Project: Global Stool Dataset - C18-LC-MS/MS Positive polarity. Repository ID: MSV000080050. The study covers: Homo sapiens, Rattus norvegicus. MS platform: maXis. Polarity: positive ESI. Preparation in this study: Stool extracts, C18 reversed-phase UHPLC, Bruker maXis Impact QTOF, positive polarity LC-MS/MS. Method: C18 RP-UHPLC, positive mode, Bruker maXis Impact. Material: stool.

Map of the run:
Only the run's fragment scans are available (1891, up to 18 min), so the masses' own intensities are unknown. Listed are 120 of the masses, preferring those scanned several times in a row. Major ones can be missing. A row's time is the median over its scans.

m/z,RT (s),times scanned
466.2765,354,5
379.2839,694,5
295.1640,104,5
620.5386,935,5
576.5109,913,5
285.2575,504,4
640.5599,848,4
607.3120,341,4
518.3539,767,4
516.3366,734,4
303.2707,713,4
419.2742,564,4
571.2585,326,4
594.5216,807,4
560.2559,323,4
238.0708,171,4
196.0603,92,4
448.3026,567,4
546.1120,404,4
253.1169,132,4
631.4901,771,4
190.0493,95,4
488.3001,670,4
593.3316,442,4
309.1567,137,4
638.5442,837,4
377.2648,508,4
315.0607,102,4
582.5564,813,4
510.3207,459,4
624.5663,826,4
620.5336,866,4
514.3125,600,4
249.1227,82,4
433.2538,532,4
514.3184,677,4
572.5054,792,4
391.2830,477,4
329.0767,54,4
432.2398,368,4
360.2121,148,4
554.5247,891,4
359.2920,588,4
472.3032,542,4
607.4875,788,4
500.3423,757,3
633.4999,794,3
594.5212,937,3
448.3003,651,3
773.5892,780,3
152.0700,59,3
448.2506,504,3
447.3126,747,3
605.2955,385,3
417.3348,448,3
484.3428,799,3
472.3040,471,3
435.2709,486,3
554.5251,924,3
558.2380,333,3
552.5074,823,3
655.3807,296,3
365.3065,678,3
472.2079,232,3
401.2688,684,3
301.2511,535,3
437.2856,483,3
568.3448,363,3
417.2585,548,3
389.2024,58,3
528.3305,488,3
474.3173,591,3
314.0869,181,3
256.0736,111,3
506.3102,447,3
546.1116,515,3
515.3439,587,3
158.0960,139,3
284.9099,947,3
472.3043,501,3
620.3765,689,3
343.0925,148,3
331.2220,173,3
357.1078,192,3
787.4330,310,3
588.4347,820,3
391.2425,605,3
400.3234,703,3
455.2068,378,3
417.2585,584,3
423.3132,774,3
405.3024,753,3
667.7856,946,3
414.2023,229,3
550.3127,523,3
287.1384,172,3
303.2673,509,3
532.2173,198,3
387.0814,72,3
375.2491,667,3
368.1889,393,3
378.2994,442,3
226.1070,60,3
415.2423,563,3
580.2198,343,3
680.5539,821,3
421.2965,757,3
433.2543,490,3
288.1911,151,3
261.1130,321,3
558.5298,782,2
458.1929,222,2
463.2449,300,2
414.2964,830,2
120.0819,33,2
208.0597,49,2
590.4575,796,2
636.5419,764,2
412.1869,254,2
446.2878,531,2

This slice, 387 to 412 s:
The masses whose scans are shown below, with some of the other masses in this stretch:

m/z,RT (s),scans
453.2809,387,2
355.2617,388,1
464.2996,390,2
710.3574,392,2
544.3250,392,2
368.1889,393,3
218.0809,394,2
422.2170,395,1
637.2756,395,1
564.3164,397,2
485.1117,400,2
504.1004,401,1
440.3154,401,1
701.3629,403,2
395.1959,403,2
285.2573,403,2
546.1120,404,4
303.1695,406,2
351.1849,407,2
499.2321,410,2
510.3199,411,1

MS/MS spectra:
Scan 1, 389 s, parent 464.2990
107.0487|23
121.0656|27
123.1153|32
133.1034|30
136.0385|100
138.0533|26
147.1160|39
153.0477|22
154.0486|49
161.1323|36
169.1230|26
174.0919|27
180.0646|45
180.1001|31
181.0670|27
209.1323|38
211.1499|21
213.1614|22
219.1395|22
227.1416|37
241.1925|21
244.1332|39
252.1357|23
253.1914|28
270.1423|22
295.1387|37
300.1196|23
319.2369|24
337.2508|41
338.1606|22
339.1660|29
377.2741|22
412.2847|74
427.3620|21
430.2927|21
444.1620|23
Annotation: Best ion formula, uncertain: C26H42NO6+. Estimated probability 0.81.
Peaks: 339.1660 C17H25NO6+•; 338.1606 C17H24NO6+; 337.2508 C24H33O+; 295.1387 C15H21NO5+•; 252.1357 C17H18NO+; 244.1332 C15H18NO2+; 241.1925 C18H25+; 227.1416 C16H19O+; 213.1614 C16H21+; 209.1323 C16H17+; 180.1001 C10H14NO2+; 180.0646 C9H10NO3+; 161.1323 C12H17+; 154.0486 C7H8NO3+; 147.1160 C11H15+; 138.0533 C7H8NO2+; 136.0385 C7H6NO2+; 123.1153 C9H15+; 107.0487 C7H7O+

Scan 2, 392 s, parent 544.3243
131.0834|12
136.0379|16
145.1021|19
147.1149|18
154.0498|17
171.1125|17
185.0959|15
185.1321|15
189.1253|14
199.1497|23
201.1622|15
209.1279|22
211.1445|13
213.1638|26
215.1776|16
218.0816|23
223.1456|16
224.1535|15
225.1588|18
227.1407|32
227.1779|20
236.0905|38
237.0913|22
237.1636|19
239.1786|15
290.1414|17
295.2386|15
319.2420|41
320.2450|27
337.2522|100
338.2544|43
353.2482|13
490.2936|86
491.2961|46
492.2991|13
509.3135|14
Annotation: Likely formula C31H45NO7 ([M+H]+, ion C31H46NO7+). Estimated probability 0.95. Class: Steroids and steroid derivatives.
Peaks: 509.3135 C31H43NO5+•; 491.2961 C28H43O7+ loss of C3H3N; 490.2936 C31H40NO4+ loss of 3 H2O; 353.2482 C24H33O2+; 337.2522 C24H33O+; 319.2420 C24H31+; 239.1786 C18H23+; 237.1636 C18H21+; 237.0913 C16H13O2+; 236.0905 C12H14NO4+; 227.1779 C17H23+; 227.1407 C16H19O+; 224.1535 C17H20+•; 223.1456 C17H19+; 218.0816 C12H12NO3+; 215.1776 C16H23+; 213.1638 C16H21+; 201.1622 C15H21+; 189.1253 C13H17O+; 185.1321 C14H17+; 185.0959 C13H13O+; 154.0498 C7H8NO3+; 136.0379 C7H6NO2+
Candidates for C31H45NO7 [M+H]+, with the chance of each: CC(CCC(=O)Nc1ccc(O)c(C(=O)O)c1)C1CCC2C3C(O)CC4CC(O)CCC4(C)C3CC(O)C12C (in silico) 0.19; something else 0.81

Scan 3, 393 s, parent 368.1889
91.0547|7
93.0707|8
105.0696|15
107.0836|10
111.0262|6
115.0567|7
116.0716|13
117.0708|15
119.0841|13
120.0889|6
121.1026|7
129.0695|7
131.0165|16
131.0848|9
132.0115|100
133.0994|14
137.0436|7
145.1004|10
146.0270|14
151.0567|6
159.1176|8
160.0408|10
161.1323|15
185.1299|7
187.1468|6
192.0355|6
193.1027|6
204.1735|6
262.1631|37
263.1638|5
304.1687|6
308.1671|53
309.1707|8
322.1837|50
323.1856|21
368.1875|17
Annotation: Likely formula C19H29NO4S ([M+H]+, ion C19H30NO4S+). Estimated probability 0.89.
Peaks: 368.1875 precursor; 322.1837 C18H28NO2S+ loss of CH2O2; 308.1671 C17H26NO2S+ loss of C2H4O2; 204.1735 C14H22N+; 193.1027 C12H17S+; 187.1468 C14H19+; 161.1323 C12H17+; 160.0408 C6H10NO2S+; 151.0567 C9H11S+; 146.0270 C5H8NO2S+; 145.1004 C11H13+; 132.0115 C4H6NO2S+; 131.0848 C10H11+; 131.0165 C5H7O2S+; 129.0695 C10H9+; 119.0841 C9H11+; 115.0567 C6H11S+; 111.0262 C6H7S+; 105.0696 C8H9+; 91.0547 C7H7+

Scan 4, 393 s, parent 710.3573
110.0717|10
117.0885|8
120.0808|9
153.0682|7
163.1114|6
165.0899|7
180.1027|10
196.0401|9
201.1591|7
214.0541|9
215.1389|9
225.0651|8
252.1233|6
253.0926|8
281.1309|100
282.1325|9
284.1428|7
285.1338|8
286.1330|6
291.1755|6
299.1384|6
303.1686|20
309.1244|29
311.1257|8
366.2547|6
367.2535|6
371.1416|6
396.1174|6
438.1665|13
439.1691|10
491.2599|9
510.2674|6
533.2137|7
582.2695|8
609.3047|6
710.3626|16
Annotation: Small ions: 163.1114 C11H15O+, 120.0808 C8H10N+. No formula scored well. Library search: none.

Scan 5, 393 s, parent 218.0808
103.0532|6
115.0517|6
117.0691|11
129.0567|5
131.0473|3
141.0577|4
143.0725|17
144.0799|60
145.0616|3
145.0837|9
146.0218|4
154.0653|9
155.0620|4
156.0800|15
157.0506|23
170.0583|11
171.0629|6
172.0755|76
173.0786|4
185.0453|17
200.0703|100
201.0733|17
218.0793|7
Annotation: Composition C12H12NO3+; not identified further. Estimated probability 1.00.
Peaks: 218.0793 precursor; 200.0703 C12H10NO2+ loss of H2O; 185.0453 C11H7NO2+•; 172.0755 C11H10NO+ loss of CH2O2; 170.0583 C11H8NO+ loss of CH4O2; 157.0506 C10H7NO+•; 156.0800 C11H10N+ loss of CH2O3; 154.0653 C11H8N+ loss of CH2O2 + H2O; 144.0799 C10H10N+ loss of C2H2O3; 143.0725 C10H9N+•; 117.0691 C9H9+; 103.0532 C8H7+

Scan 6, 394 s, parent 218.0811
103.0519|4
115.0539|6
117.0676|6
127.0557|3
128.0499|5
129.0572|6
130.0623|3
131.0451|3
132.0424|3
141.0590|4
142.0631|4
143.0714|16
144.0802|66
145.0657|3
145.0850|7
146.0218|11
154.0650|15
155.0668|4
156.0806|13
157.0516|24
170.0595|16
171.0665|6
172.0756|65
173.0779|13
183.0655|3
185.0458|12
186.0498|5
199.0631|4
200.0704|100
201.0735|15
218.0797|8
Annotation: Composition C12H12NO3+; not identified further. Estimated probability 1.00.
Peaks: 218.0797 precursor; 200.0704 C12H10NO2+ loss of H2O; 185.0458 C11H7NO2+•; 172.0756 C11H10NO+ loss of CH2O2; 170.0595 C11H8NO+ loss of CH4O2; 157.0516 C10H7NO+•; 156.0806 C11H10N+ loss of CH2O3; 154.0650 C11H8N+ loss of CH2O2 + H2O; 144.0802 C10H10N+ loss of C2H2O3; 143.0714 C10H9N+•; 128.0499 C9H6N+ loss of C3H6O3; 115.0539 C9H7+

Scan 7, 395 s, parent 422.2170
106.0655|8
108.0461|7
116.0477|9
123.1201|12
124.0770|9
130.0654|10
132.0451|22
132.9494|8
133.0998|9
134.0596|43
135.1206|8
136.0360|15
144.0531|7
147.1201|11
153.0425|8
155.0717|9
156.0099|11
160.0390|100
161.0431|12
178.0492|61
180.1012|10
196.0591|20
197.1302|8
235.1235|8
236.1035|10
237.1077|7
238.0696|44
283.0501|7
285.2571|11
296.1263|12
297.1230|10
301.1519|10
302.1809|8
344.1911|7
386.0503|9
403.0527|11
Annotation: Small ions: 133.0998 C10H13+, 130.0654 C9H8N+, 106.0655 C7H8N+. No formula scored well. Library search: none.

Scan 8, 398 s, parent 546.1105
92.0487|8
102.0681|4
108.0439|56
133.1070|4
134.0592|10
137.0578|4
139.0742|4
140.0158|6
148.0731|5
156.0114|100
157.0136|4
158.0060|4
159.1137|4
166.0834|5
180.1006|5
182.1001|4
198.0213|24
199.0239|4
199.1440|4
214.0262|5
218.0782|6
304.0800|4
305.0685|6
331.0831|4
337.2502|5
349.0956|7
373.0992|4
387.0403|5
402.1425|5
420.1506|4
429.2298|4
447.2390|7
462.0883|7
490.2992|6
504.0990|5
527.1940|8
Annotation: Best ion formula, uncertain: C27H20N3O10+. A better scan would help confirm this. Much of the strong signal is not assigned to this ion.

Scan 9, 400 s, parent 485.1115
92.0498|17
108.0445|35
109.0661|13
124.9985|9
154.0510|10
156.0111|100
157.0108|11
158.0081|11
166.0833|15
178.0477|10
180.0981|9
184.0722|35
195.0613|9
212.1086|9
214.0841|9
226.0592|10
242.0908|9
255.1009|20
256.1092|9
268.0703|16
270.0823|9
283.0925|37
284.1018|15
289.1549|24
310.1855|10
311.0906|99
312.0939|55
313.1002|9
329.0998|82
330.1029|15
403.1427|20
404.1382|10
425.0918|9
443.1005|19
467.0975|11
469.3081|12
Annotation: Losses from the precursor: C2H2O to 443.1005. Small ions: 108.0445 C6H6NO+, 92.0498 C6H6N+. No formula scored well. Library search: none.

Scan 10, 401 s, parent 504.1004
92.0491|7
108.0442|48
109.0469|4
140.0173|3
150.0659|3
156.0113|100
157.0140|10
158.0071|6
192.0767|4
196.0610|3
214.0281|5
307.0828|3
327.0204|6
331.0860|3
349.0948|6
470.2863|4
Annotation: Likely formula C21H21N5O6S2 ([M+H]+, ion C21H22N5O6S2+). Estimated probability 0.81.
Peaks: 349.0948 C15H17N4O4S+; 158.0071 C5H4NO5+; 156.0113 C6H6NO2S+; 108.0442 C6H6NO+; 92.0491 C6H6N+

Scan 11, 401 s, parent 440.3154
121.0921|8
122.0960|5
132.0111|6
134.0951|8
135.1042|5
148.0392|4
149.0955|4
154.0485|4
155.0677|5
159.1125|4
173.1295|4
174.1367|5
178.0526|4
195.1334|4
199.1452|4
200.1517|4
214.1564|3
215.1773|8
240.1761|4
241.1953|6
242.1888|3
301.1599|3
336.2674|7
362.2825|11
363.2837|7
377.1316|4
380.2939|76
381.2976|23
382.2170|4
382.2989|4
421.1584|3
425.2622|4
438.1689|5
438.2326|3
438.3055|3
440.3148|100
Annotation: Composition C28H42NO3+; not identified further. Estimated probability 0.97.
Peaks: 440.3148 precursor; 380.2939 C26H38NO+ loss of C2H4O2; 362.2825 C26H36N+ loss of C2H6O3; 336.2674 C24H34N+; 242.1888 C17H24N+; 241.1953 C18H25+; 215.1773 C16H23+; 154.0485 C7H8NO3+; 149.0955 C10H13O+; 148.0392 C8H6NO2+; 134.0951 C9H12N+; 122.0960 C8H12N+

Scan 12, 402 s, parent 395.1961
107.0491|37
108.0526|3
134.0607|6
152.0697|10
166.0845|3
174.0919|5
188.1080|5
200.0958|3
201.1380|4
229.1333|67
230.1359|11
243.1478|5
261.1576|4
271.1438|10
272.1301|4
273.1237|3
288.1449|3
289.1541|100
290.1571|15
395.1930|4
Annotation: Likely formula C23H26N2O4 ([M+H]+, ion C23H27N2O4+). Estimated probability 0.96.
Peaks: 395.1930 precursor; 289.1541 C16H21N2O3+; 271.1438 C16H19N2O2+; 261.1576 C15H21N2O2+; 243.1478 C15H19N2O+; 229.1333 C14H17N2O+; 152.0697 C8H10NO2+; 107.0491 C7H7O+

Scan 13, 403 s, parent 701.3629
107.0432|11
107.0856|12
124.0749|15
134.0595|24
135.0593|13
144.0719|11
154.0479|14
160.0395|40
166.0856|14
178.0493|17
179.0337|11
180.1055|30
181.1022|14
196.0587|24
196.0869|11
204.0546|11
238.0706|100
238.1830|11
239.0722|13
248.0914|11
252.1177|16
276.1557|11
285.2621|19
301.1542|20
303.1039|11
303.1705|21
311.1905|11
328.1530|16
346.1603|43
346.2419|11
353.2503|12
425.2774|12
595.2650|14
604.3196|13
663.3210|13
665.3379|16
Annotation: Losses from the precursor: 2 H2O to 665.3379. Small ions: 107.0856 C8H11+. No formula scored well. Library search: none.

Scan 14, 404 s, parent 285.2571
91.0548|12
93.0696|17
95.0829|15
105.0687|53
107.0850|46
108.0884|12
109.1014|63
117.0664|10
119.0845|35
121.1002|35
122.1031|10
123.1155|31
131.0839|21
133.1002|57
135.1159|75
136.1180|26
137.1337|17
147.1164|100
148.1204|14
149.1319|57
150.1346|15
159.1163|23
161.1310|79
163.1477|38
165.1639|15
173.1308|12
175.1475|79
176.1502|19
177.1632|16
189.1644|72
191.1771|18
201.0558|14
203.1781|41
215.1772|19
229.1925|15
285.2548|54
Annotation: [M+H-2H2O]+ of C21H36O2; a weak lead is pregnanediol, CC(O)C1CCC2C3CCC4CC(O)CCC4(C)C3CCC12C or something close to it. Estimated probability 0.70.
Peaks: 285.2548 precursor; 229.1925 C17H25+ loss of C4H8; 215.1772 C16H23+ loss of C5H10; 203.1781 C15H23+ loss of C6H10; 177.1632 C13H21+; 175.1475 C13H19+; 173.1308 C13H17+; 165.1639 C12H21+; 163.1477 C12H19+; 161.1310 C12H17+; 159.1163 C12H15+; 149.1319 C11H17+; 147.1164 C11H15+; 135.1159 C10H15+; 133.1002 C10H13+; 131.0839 C10H11+; 123.1155 C9H15+; 121.1002 C9H13+; 119.0845 C9H11+; 109.1014 C8H13+; 107.0850 C8H11+; 105.0687 C8H9+; 93.0696 C7H9+; 91.0548 C7H7+
Candidates for C21H36O2 [M+H-2H2O]+, with the chance of each: pregnanediol, CC(O)C1CCC2C3CCC4CC(O)CCC4(C)C3CCC12C 0.25; something else 0.75

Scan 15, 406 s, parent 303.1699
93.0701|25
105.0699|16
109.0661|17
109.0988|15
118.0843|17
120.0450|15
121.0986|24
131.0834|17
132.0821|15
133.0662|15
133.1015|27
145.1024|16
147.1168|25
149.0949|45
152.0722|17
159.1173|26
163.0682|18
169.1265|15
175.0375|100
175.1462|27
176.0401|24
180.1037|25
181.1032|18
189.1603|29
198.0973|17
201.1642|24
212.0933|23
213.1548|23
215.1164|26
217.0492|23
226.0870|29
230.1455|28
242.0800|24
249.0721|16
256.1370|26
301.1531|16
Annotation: Best ion formula, uncertain: C17H23N2O3+. A better scan would help confirm this.

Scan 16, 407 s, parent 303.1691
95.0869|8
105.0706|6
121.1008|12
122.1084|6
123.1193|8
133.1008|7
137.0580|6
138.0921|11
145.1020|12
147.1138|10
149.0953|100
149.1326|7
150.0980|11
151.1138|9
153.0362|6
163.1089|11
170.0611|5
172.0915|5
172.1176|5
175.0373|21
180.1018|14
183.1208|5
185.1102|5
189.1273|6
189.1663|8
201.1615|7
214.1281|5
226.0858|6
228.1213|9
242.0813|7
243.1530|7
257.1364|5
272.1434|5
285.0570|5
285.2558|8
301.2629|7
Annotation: Best ion formula, uncertain: C17H23N2O3+. Estimated probability 0.59.
Peaks: 226.0858 C14H12NO2+; 201.1615 C15H21+; 189.1273 C13H17O+; 180.1018 C10H14NO2+; 175.0373 C10H7O3+; 149.1326 C11H17+; 149.0953 C10H13O+; 133.1008 C10H13+; 121.1008 C9H13+

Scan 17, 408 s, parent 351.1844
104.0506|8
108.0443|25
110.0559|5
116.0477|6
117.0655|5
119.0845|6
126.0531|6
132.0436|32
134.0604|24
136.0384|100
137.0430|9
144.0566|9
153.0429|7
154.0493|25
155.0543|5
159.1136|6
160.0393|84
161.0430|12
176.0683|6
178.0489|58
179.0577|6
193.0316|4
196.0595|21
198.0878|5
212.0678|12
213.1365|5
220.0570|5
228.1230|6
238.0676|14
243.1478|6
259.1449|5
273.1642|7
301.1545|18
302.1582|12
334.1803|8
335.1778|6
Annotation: Small ions: 119.0845 C9H11+, 108.0443 C6H6NO+. No formula scored well. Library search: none.

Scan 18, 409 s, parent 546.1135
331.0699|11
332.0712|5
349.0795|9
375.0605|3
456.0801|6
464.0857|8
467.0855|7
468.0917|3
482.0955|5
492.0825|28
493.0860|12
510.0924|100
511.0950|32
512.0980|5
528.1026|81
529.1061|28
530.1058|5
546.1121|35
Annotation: Likely formula C27H19N3O10 ([M+H]+, ion C27H20N3O10+). Estimated probability 0.87.
Peaks: 546.1121 precursor; 528.1026 C27H18N3O9+ loss of H2O; 510.0924 C27H16N3O8+ loss of 2 H2O; 492.0825 C27H14N3O7+ loss of 3 H2O; 482.0955 C26H16N3O7+ loss of CH2O2 + H2O; 467.0855 C26H15N2O7+ loss of CH5NO3; 464.0857 C26H14N3O6+; 456.0801 C24H14N3O7+ loss of C3H6O3; 349.0795 C19H13N2O5+; 331.0699 C19H11N2O4+
Candidates for C27H19N3O10 [M+H]+, with the chance of each: O=C(O)c1cc(N=C2C=C(Nc3ccc(O)c(C(=O)O)c3)C(=Nc3ccc(O)c(C(=O)O)c3)C=C2O)ccc1O 0.13; something else 0.87

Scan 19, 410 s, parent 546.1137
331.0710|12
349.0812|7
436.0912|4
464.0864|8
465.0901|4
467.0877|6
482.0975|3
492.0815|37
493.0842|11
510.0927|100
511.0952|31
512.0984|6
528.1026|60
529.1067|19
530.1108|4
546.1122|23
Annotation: Likely formula C27H19N3O10 ([M+H]+, ion C27H20N3O10+). Estimated probability 0.87.
Peaks: 546.1122 precursor; 528.1026 C27H18N3O9+ loss of H2O; 510.0927 C27H16N3O8+ loss of 2 H2O; 492.0815 C27H14N3O7+ loss of 3 H2O; 467.0877 C26H15N2O7+ loss of CH5NO3; 464.0864 C26H14N3O6+; 436.0912 C25H14N3O5+; 349.0812 C19H13N2O5+; 331.0710 C19H11N2O4+
Candidates for C27H19N3O10 [M+H]+, with the chance of each: O=C(O)c1cc(N=C2C=C(Nc3ccc(O)c(C(=O)O)c3)C(=Nc3ccc(O)c(C(=O)O)c3)C=C2O)ccc1O 0.13; something else 0.87

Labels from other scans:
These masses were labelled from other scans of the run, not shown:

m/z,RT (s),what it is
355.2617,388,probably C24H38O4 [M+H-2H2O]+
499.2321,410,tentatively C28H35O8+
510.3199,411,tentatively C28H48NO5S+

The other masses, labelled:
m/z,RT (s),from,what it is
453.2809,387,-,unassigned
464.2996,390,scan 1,tentatively C26H42NO6+
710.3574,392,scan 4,unassigned
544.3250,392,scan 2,probably C31H45NO7 [M+H]+
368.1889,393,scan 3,probably C19H29NO4S [M+H]+
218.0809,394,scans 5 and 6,C12H12NO3+
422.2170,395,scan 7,unassigned
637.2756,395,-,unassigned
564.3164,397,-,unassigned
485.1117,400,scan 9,unassigned
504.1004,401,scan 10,probably C21H21N5O6S2 [M+H]+
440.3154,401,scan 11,C28H42NO3+
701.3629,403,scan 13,unassigned
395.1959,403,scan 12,probably C23H26N2O4 [M+H]+
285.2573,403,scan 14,"tentatively pregnanediol or an isomer, C21H36O2 [M+H-2H2O]+"
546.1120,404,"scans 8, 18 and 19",probably C27H19N3O10 [M+H]+
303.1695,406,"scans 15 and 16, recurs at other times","tentatively C17H23N2O3+ (perhaps background, or a peak's tail)"
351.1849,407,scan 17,unassigned